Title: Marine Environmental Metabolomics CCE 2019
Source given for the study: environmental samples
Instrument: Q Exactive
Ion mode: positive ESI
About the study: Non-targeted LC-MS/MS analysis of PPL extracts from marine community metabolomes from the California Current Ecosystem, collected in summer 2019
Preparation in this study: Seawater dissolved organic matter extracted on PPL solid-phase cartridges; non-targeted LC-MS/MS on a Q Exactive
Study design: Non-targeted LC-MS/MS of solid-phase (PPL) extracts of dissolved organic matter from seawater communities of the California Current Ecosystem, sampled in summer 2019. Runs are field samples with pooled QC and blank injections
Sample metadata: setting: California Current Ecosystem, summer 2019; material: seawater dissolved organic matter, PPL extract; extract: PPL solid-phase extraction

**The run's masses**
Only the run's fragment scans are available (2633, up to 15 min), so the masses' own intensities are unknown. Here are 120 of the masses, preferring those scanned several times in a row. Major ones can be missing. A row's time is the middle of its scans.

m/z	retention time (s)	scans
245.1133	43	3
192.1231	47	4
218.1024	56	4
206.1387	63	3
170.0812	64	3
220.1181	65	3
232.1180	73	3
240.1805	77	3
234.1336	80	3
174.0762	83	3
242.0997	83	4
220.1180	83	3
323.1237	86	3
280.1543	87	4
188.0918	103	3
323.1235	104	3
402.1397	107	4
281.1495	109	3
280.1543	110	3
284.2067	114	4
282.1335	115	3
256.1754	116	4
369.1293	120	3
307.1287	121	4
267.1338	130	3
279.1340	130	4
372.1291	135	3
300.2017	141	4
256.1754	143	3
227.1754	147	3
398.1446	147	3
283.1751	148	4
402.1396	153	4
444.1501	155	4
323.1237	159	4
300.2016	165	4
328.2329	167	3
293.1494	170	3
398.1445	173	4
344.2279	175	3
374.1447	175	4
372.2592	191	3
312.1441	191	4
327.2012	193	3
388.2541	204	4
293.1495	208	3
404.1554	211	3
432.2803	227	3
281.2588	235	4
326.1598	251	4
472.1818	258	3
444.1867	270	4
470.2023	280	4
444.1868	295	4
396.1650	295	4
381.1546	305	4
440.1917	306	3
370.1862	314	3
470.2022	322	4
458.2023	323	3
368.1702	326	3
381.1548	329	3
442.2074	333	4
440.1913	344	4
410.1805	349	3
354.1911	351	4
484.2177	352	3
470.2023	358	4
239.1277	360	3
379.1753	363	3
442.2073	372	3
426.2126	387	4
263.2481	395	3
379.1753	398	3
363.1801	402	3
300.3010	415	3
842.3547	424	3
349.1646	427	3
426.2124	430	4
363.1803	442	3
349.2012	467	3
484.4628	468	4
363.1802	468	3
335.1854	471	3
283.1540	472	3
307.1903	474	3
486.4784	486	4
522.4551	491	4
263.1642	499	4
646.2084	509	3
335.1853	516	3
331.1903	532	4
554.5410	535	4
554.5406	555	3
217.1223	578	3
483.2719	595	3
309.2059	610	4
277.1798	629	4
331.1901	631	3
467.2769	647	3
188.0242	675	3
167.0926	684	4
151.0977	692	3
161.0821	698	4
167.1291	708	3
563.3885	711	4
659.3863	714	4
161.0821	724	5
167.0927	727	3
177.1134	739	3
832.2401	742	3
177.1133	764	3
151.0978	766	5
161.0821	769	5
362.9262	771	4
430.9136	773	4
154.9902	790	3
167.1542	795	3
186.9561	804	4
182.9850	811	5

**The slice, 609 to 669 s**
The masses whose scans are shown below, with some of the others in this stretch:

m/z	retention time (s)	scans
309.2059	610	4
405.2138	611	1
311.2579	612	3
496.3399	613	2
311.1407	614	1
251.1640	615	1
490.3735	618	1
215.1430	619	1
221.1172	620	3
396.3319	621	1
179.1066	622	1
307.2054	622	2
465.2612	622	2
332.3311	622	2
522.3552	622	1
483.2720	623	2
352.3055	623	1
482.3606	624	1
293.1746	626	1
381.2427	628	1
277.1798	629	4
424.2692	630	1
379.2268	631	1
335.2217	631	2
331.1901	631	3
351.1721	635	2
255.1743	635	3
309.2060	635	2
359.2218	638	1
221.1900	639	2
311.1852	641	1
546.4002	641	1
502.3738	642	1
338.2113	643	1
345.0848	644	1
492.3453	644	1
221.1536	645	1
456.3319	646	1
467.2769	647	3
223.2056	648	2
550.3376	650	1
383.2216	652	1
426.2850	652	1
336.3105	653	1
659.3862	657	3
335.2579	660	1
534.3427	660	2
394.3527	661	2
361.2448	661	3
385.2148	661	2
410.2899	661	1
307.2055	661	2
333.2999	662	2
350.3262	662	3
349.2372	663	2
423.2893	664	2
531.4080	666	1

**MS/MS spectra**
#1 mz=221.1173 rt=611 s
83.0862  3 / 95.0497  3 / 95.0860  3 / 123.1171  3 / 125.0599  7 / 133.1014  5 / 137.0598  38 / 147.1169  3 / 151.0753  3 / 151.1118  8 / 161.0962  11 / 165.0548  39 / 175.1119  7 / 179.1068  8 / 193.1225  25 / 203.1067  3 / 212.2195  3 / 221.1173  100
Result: Ion formula C13H17O3+; adduct and structure open.
Fragment ions:
- 221.1173 C13H17O3+ precursor
- 203.1067 C13H15O2+
- 193.1225 C12H17O2+
- 179.1068 C11H15O2+
- 175.1119 C12H15O+
- 165.0548 C9H9O3+
- 161.0962 C11H13O+
- 151.1118 C10H15O+
- 151.0753 C9H11O2+
- 147.1169 C11H15+
- 137.0598 C8H9O2+
- 125.0599 C7H9O2+
- 123.1171 C9H15+
- 95.0860 C7H11+
- 95.0497 C6H7O+
- 83.0862 C6H11+

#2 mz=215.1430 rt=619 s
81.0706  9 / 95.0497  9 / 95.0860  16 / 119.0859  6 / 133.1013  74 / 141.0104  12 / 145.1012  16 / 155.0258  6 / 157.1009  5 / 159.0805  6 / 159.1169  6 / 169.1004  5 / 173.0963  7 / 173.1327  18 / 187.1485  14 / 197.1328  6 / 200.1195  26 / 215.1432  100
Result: Ion formula C15H19O+; adduct and structure open.
Fragment ions:
- 215.1432 C15H19O+ precursor
- 200.1195 C14H16O+•
- 197.1328 C15H17+
- 187.1485 C14H19+
- 173.1327 C13H17+
- 173.0963 C12H13O+
- 159.1169 C12H15+
- 159.0805 C11H11O+
- 157.1009 C12H13+
- 145.1012 C11H13+
- 119.0859 C9H11+
- 95.0860 C7H11+
- 95.0497 C6H7O+
- 81.0706 C6H9+

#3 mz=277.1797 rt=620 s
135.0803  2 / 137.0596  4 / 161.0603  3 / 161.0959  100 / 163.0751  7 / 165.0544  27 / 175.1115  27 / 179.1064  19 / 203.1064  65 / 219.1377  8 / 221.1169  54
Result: Ion formula C17H25O3+; adduct and structure open.
Ranked candidates for C17H24O3 [M+H]+:
- 0.10 CC(C)(C)C1=CC(=CC(=O)CO)C=C(C(C)(C)C)C1=O
- 0.90 something else
Fragment ions:
- 221.1169 C13H17O3+
- 219.1377 C14H19O2+
- 203.1064 C13H15O2+
- 179.1064 C11H15O2+
- 175.1115 C12H15O+
- 165.0544 C9H9O3+
- 163.0751 C10H11O2+
- 161.0959 C11H13O+

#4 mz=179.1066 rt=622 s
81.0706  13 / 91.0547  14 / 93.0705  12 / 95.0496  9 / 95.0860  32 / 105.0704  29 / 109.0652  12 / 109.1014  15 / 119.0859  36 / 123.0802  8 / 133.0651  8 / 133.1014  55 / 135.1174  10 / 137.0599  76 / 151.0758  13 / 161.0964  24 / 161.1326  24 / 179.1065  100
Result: Ion formula C11H15O2+; adduct and structure open.
Fragment ions:
- 179.1065 C11H15O2+ precursor
- 161.0964 C11H13O+
- 151.0758 C9H11O2+
- 137.0599 C8H9O2+
- 135.1174 C10H15+
- 133.0651 C9H9O+
- 123.0802 C8H11O+
- 119.0859 C9H11+
- 109.1014 C8H13+
- 109.0652 C7H9O+
- 105.0704 C8H9+
- 95.0860 C7H11+
- 95.0496 C6H7O+
- 93.0705 C7H9+
- 91.0547 C7H7+
- 81.0706 C6H9+

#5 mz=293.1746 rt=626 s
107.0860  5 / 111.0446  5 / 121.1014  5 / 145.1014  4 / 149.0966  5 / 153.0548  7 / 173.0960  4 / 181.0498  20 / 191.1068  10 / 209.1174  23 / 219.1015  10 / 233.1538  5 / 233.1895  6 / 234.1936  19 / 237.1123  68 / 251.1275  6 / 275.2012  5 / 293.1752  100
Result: Ion formula probably C17H25O4+.
Fragment ions:
- 293.1752 C17H25O4+ precursor
- 251.1275 C14H19O4+
- 237.1123 C13H17O4+
- 233.1538 C15H21O2+
- 219.1015 C13H15O3+
- 209.1174 C12H17O3+
- 191.1068 C12H15O2+
- 181.0498 C9H9O4+
- 173.0960 C12H13O+
- 153.0548 C8H9O3+
- 149.0966 C10H13O+
- 145.1014 C11H13+
- 121.1014 C9H13+
- 111.0446 C6H7O2+
- 107.0860 C8H11+

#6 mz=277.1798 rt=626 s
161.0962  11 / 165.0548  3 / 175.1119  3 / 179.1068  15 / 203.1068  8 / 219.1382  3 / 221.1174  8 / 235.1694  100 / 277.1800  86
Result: Ion formula C17H25O3+; adduct and structure open.
Fragment ions:
- 277.1800 C17H25O3+ precursor
- 235.1694 C15H23O2+
- 221.1174 C13H17O3+
- 203.1068 C13H15O2+
- 179.1068 C11H15O2+
- 161.0962 C11H13O+

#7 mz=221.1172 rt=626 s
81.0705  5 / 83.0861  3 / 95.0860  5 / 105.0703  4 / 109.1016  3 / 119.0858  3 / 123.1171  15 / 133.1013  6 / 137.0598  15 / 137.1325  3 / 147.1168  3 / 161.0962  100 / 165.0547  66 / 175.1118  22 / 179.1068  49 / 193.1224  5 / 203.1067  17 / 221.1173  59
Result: Ion formula C13H17O3+; adduct and structure open.
Fragment ions:
- 221.1173 C13H17O3+ precursor
- 203.1067 C13H15O2+
- 193.1224 C12H17O2+
- 179.1068 C11H15O2+
- 175.1118 C12H15O+
- 165.0547 C9H9O3+
- 161.0962 C11H13O+
- 137.0598 C8H9O2+
- 123.1171 C9H15+
- 105.0703 C8H9+
- 95.0860 C7H11+
- 81.0705 C6H9+

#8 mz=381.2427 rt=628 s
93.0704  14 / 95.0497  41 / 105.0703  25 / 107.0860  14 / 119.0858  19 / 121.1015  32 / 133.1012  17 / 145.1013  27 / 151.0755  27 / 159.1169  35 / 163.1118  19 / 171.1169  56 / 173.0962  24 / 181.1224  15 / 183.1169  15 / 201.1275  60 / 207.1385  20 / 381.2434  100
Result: Ion formula C25H33O3+; adduct and structure open.
Fragment ions:
- 381.2434 C25H33O3+ precursor
- 207.1385 C13H19O2+
- 201.1275 C14H17O+
- 183.1169 C14H15+
- 181.1224 C11H17O2+
- 173.0962 C12H13O+
- 171.1169 C13H15+
- 163.1118 C11H15O+
- 159.1169 C12H15+
- 151.0755 C9H11O2+
- 145.1013 C11H13+
- 121.1015 C9H13+
- 119.0858 C9H11+
- 107.0860 C8H11+
- 105.0703 C8H9+
- 95.0497 C6H7O+
- 93.0704 C7H9+

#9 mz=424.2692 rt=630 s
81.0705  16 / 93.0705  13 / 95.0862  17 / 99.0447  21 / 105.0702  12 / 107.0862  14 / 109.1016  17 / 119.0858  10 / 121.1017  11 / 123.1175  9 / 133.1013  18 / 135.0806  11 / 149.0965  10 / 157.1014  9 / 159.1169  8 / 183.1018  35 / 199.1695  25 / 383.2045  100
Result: Ion C23H38NO6+, likely [M+NH4]+ of C23H34O6; structure open.
Fragment ions:
- 199.1695 C12H23O2+
- 183.1018 C10H15O3+
- 159.1169 C12H15+
- 157.1014 C12H13+
- 149.0965 C10H13O+
- 135.0806 C9H11O+
- 123.1175 C9H15+
- 121.1017 C9H13+
- 119.0858 C9H11+
- 109.1016 C8H13+
- 107.0862 C8H11+
- 105.0702 C8H9+
- 99.0447 C5H7O2+
- 95.0862 C7H11+
- 93.0705 C7H9+
- 81.0705 C6H9+

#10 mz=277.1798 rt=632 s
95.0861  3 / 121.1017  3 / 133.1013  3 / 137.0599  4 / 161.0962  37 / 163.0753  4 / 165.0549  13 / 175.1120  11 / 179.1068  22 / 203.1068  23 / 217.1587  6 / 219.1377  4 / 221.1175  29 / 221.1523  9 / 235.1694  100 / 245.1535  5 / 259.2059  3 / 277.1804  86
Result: Ion formula C17H25O3+; adduct and structure open.
Fragment ions:
- 277.1804 C17H25O3+ precursor
- 245.1535 C16H21O2+
- 235.1694 C15H23O2+
- 221.1175 C13H17O3+
- 219.1377 C14H19O2+
- 217.1587 C15H21O+
- 203.1068 C13H15O2+
- 179.1068 C11H15O2+
- 175.1120 C12H15O+
- 165.0549 C9H9O3+
- 161.0962 C11H13O+
- 137.0599 C8H9O2+

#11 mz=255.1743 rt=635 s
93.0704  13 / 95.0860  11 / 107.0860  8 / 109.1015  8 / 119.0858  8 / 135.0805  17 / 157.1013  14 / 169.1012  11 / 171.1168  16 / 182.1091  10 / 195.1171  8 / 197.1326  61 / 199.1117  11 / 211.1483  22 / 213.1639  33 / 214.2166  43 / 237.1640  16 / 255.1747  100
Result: Ion formula C18H23O+; adduct and structure open.
Fragment ions:
- 255.1747 C18H23O+ precursor
- 237.1640 C18H21+
- 213.1639 C16H21+
- 211.1483 C16H19+
- 199.1117 C14H15O+
- 197.1326 C15H17+
- 195.1171 C15H15+
- 182.1091 C14H14+•
- 171.1168 C13H15+
- 169.1012 C13H13+
- 157.1013 C12H13+
- 135.0805 C9H11O+
- 119.0858 C9H11+
- 109.1015 C8H13+
- 107.0860 C8H11+
- 95.0860 C7H11+
- 93.0704 C7H9+

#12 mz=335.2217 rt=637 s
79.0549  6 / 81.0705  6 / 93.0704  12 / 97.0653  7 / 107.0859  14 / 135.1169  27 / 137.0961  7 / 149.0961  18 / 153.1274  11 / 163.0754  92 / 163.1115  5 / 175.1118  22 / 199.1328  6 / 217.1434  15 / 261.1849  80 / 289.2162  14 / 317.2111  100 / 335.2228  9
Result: Ion C20H31O4+, likely [M+H]+ of C20H30O4; structure open.
Fragment ions:
- 335.2228 C20H31O4+ precursor
- 317.2111 C20H29O3+
- 289.2162 C19H29O2+
- 261.1849 C17H25O2+
- 217.1434 C11H21O4+
- 199.1328 C11H19O3+
- 175.1118 C12H15O+
- 163.1115 C11H15O+
- 163.0754 C10H11O2+
- 153.1274 C10H17O+
- 149.0961 C10H13O+
- 137.0961 C9H13O+
- 135.1169 C10H15+
- 107.0859 C8H11+
- 97.0653 C6H9O+
- 93.0704 C7H9+
- 81.0705 C6H9+
- 79.0549 C6H7+

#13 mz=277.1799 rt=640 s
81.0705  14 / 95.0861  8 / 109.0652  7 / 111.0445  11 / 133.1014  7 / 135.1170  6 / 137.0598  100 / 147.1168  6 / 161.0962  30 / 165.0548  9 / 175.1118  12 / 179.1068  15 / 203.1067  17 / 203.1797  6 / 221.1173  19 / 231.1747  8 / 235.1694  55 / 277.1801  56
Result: Ion formula C17H25O3+; adduct and structure open.
Fragment ions:
- 277.1801 C17H25O3+ precursor
- 235.1694 C15H23O2+
- 231.1747 C16H23O+
- 221.1173 C13H17O3+
- 203.1797 C15H23+
- 203.1067 C13H15O2+
- 179.1068 C11H15O2+
- 175.1118 C12H15O+
- 165.0548 C9H9O3+
- 161.0962 C11H13O+
- 147.1168 C11H15+
- 137.0598 C8H9O2+
- 135.1170 C10H15+
- 111.0445 C6H7O2+
- 109.0652 C7H9O+
- 95.0861 C7H11+
- 81.0705 C6H9+

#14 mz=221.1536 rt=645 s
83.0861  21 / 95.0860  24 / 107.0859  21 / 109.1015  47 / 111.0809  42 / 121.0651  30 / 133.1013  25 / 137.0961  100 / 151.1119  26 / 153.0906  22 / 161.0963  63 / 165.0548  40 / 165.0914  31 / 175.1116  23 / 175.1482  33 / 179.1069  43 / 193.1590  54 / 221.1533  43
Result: Ion C14H21O2+, likely [M+H]+ of C14H20O2; structure open.
Ranked candidates for C14H20O2 [M+H]+:
- 0.28 2,6-Di-tert-butyl-1,4-benzoquinone, CC(C)(C)C1=CC(=O)C=C(C(C)(C)C)C1=O
- 0.07 3,5-Di-tert-butyl-o-benzoquinone, CC(C)(C)C1=CC(=O)C(=O)C(C(C)(C)C)=C1
- 0.05 CC(C)(C)C1=CC(=O)C(C(C)(C)C)=CC1=O
- 0.60 something else
Fragment ions:
- 221.1533 C14H21O2+ precursor
- 193.1590 C13H21O+
- 179.1069 C11H15O2+
- 175.1482 C13H19+
- 175.1116 C12H15O+
- 165.0914 C10H13O2+
- 161.0963 C11H13O+
- 153.0906 C9H13O2+
- 151.1119 C10H15O+
- 137.0961 C9H13O+
- 121.0651 C8H9O+
- 111.0809 C7H11O+
- 109.1015 C8H13+
- 107.0859 C8H11+
- 95.0860 C7H11+
- 83.0861 C6H11+

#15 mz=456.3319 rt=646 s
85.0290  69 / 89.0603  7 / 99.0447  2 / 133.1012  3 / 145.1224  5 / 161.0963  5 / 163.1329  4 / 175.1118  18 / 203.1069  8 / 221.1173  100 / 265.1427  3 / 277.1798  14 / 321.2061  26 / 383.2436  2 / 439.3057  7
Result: Ion formula probably C25H46NO6+.
Fragment ions:
- 439.3057 C25H43O6+
- 221.1173 C13H17O3+
- 203.1069 C13H15O2+
- 175.1118 C12H15O+
- 161.0963 C11H13O+
- 145.1224 C8H17O2+
- 85.0290 C4H5O2+

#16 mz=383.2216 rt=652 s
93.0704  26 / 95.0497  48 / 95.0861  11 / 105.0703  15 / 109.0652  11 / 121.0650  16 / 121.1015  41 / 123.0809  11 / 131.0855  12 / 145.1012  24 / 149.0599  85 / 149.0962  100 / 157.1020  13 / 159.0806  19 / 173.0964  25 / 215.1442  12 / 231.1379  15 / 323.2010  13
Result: Ion formula C24H31O4+; adduct and structure open.
Fragment ions:
- 323.2010 C22H27O2+
- 231.1379 C15H19O2+
- 215.1442 C15H19O+
- 173.0964 C12H13O+
- 159.0806 C11H11O+
- 157.1020 C12H13+
- 149.0962 C10H13O+
- 149.0599 C9H9O2+
- 145.1012 C11H13+
- 131.0855 C10H11+
- 123.0809 C8H11O+
- 121.1015 C9H13+
- 121.0650 C8H9O+
- 109.0652 C7H9O+
- 105.0703 C8H9+
- 95.0861 C7H11+
- 95.0497 C6H7O+
- 93.0704 C7H9+

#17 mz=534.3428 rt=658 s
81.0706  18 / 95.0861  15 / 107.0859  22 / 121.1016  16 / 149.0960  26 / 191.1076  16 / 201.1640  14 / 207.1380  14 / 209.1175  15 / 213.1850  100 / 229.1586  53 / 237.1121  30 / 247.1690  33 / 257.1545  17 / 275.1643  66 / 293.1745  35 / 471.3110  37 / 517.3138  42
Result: Ion C30H48NO7+, likely [M+NH4]+ of C30H44O7; structure open.
Fragment ions:
- 471.3110 C29H43O5+
- 275.1643 C17H23O3+
- 257.1545 C17H21O2+
- 247.1690 C16H23O2+
- 237.1121 C13H17O4+
- 229.1586 C16H21O+
- 213.1850 C13H25O2+
- 209.1175 C12H17O3+
- 207.1380 C13H19O2+
- 201.1640 C15H21+
- 191.1076 C12H15O2+
- 149.0960 C10H13O+
- 121.1016 C9H13+
- 107.0859 C8H11+
- 95.0861 C7H11+
- 81.0706 C6H9+

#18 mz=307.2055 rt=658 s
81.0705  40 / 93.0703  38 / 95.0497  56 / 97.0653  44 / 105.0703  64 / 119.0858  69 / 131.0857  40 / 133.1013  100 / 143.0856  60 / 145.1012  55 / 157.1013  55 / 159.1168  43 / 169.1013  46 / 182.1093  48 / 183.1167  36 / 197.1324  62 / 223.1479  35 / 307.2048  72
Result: Ion formula probably C22H27O+.
Fragment ions:
- 307.2048 C22H27O+ precursor
- 223.1479 C17H19+
- 197.1324 C15H17+
- 183.1167 C14H15+
- 182.1093 C14H14+•
- 169.1013 C13H13+
- 159.1168 C12H15+
- 157.1013 C12H13+
- 145.1012 C11H13+
- 143.0856 C11H11+
- 131.0857 C10H11+
- 119.0858 C9H11+
- 105.0703 C8H9+
- 97.0653 C6H9O+
- 95.0497 C6H7O+
- 93.0703 C7H9+
- 81.0705 C6H9+

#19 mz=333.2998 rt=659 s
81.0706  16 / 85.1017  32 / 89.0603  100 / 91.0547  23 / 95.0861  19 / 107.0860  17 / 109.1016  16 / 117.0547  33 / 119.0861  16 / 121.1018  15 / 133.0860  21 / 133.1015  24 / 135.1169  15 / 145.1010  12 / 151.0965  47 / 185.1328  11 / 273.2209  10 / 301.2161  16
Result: Ion C19H41O4+, likely [M+H]+ of C19H40O4; structure open. Class: Organooxygen compounds.
Ranked candidates for C19H40O4 [M+H]+:
- 0.47 2-[2-(2-tridecoxyethoxy)ethoxy]ethanol, CCCCCCCCCCCCCOCCOCCOCCO
- 0.53 something else
Fragment ions:
- 151.0965 C6H15O4+
- 135.1169 C10H15+
- 121.1018 C9H13+
- 119.0861 C9H11+
- 117.0547 C5H9O3+
- 109.1016 C8H13+
- 107.0860 C8H11+
- 95.0861 C7H11+
- 91.0547 C7H7+
- 85.1017 C6H13+
- 81.0706 C6H9+

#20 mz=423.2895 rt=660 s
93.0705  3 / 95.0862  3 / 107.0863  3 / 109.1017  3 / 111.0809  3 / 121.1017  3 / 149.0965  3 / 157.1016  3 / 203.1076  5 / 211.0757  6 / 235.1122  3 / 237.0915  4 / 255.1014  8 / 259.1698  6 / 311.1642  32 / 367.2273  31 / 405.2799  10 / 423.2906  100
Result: Ion formula C28H39O3+; adduct and structure open.
Fragment ions:
- 423.2906 C28H39O3+ precursor
- 405.2799 C28H37O2+
- 367.2273 C24H31O3+
- 311.1642 C20H23O3+
- 259.1698 C17H23O2+
- 255.1014 C16H15O3+
- 237.0915 C16H13O2+
- 235.1122 C17H15O+
- 211.0757 C14H11O2+
- 203.1076 C13H15O2+
- 157.1016 C12H13+
- 149.0965 C10H13O+
- 121.1017 C9H13+
- 111.0809 C7H11O+
- 109.1017 C8H13+
- 107.0863 C8H11+
- 95.0862 C7H11+
- 93.0705 C7H9+

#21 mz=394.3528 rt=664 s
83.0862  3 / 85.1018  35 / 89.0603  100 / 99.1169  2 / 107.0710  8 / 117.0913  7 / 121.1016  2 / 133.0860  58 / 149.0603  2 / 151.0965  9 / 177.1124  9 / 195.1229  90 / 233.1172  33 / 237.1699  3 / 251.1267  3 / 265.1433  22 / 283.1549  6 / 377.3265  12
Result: Ion C21H48NO5+, likely [M+NH4]+ of C21H44O5; structure open. Class: Organooxygen compounds.
Ranked candidates for C21H44O5 [M+NH4]+:
- 0.13 2-[2-[2-(2-tridecoxyethoxy)ethoxy]ethoxy]ethanol, CCCCCCCCCCCCCOCCOCCOCCOCCO
- 0.06 2-[2-[2-(2-tridecan-7-yloxyethoxy)ethoxy]ethoxy]ethanol, CCCCCCC(CCCCCC)OCCOCCOCCOCCO
- 0.04 CCCCCCCCCCCC(C)OCCOCCOCCOCCO (in silico)
- 0.77 something else
Fragment ions:
- 377.3265 C21H45O5+
- 195.1229 C8H19O5+
- 151.0965 C6H15O4+
- 117.0913 C6H13O2+
- 107.0710 C4H11O3+
- 85.1018 C6H13+

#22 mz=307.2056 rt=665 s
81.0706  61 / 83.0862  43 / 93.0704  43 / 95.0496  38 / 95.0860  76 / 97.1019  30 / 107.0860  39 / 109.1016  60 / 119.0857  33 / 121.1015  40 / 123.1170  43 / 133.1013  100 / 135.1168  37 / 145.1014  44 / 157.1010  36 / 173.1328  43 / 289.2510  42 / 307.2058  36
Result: Ion formula C22H27O+; adduct and structure open. A better scan would help confirm this.
Fragment ions:
- 307.2058 C22H27O+ precursor
- 173.1328 C13H17+
- 157.1010 C12H13+
- 145.1014 C11H13+
- 135.1168 C10H15+
- 123.1170 C9H15+
- 121.1015 C9H13+
- 119.0857 C9H11+
- 109.1016 C8H13+
- 107.0860 C8H11+
- 97.1019 C7H13+
- 95.0860 C7H11+
- 95.0496 C6H7O+
- 93.0704 C7H9+
- 83.0862 C6H11+
- 81.0706 C6H9+

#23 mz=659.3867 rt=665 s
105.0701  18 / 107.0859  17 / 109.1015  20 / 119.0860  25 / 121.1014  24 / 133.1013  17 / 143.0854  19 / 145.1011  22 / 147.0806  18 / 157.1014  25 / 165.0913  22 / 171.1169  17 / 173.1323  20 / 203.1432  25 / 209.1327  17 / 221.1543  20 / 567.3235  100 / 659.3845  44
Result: Small ions: 171.1169 C13H15+, 157.1014 C12H13+, 147.0806 C10H11O+, 121.1014 C9H13+, 119.0860 C9H11+, 109.1015 C8H13+, 107.0859 C8H11+, 105.0701 C8H9+. No confident formula. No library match.

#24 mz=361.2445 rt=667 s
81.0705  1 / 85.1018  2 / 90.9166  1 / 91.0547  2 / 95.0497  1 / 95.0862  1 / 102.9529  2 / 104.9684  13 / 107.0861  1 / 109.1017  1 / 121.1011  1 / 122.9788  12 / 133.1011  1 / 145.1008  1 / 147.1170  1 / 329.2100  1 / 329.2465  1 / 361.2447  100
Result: Small ions: 147.1170 C11H15+, 121.1011 C9H13+, 109.1017 C8H13+, 107.0861 C8H11+, 95.0862 C7H11+, 95.0497 C6H7O+, 91.0547 C7H7+, 85.1018 C6H13+, 81.0705 C6H9+. No confident formula. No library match.

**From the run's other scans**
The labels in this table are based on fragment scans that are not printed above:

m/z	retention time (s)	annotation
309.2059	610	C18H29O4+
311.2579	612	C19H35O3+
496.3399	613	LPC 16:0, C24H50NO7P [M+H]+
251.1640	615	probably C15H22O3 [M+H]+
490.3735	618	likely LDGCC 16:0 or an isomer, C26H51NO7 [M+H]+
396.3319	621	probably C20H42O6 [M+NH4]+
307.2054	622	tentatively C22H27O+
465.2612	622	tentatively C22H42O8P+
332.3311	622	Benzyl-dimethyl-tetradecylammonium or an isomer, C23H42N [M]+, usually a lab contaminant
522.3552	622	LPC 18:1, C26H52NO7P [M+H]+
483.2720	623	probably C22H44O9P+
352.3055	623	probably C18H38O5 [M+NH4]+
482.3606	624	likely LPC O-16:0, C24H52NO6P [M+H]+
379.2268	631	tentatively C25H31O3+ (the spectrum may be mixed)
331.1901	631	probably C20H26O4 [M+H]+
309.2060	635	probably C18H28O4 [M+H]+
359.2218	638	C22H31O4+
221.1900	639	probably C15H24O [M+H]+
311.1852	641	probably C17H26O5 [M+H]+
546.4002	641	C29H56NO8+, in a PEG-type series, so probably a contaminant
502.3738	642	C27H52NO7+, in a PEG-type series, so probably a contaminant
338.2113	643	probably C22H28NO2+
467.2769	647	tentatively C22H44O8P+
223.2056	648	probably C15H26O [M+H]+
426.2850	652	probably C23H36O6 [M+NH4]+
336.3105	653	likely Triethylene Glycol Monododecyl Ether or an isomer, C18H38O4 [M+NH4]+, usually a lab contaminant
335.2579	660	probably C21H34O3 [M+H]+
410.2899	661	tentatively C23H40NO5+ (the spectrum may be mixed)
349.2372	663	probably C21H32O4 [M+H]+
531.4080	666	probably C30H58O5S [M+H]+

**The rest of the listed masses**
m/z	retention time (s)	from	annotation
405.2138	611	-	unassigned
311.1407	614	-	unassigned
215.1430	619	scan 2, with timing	probably [M+H-2H2O]+ of the molecule that gives 251.1640 (C15H22O3)
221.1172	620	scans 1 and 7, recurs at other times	C13H17O3+ (perhaps background, or a peak's tail)
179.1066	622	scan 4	C11H15O2+
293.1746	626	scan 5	tentatively C17H25O4+
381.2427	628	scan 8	C25H33O3+
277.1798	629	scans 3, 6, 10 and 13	C17H25O3+
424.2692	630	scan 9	probably C23H34O6 [M+NH4]+
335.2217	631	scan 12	probably C20H30O4 [M+H]+
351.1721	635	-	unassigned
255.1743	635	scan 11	C18H23O+
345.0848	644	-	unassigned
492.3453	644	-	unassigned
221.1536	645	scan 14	probably C14H20O2 [M+H]+
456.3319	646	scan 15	tentatively C25H46NO6+
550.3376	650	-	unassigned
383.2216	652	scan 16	C24H31O4+
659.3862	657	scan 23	unassigned
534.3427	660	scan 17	probably C30H44O7 [M+NH4]+
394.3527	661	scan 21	probably C21H44O5 [M+NH4]+, in a PEG-type series, so probably a contaminant
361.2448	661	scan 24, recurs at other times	unassigned (perhaps background, or a peak's tail)
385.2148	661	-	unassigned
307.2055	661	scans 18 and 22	tentatively C22H27O+
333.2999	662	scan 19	probably C19H40O4 [M+H]+
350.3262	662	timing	probably [M+NH4]+ of the molecule that gives 333.2999 (C19H40O4)
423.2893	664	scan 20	C28H39O3+

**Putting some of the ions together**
- At 615 s, 2 masses probably come from one molecule, C15H22O3: 251.1640 [M+H]+ and 215.1430 [M+H-2H2O]+.
- At 662 s, 2 masses probably come from one molecule, C19H40O4: 333.2999 [M+H]+ and 350.3262 [M+NH4]+.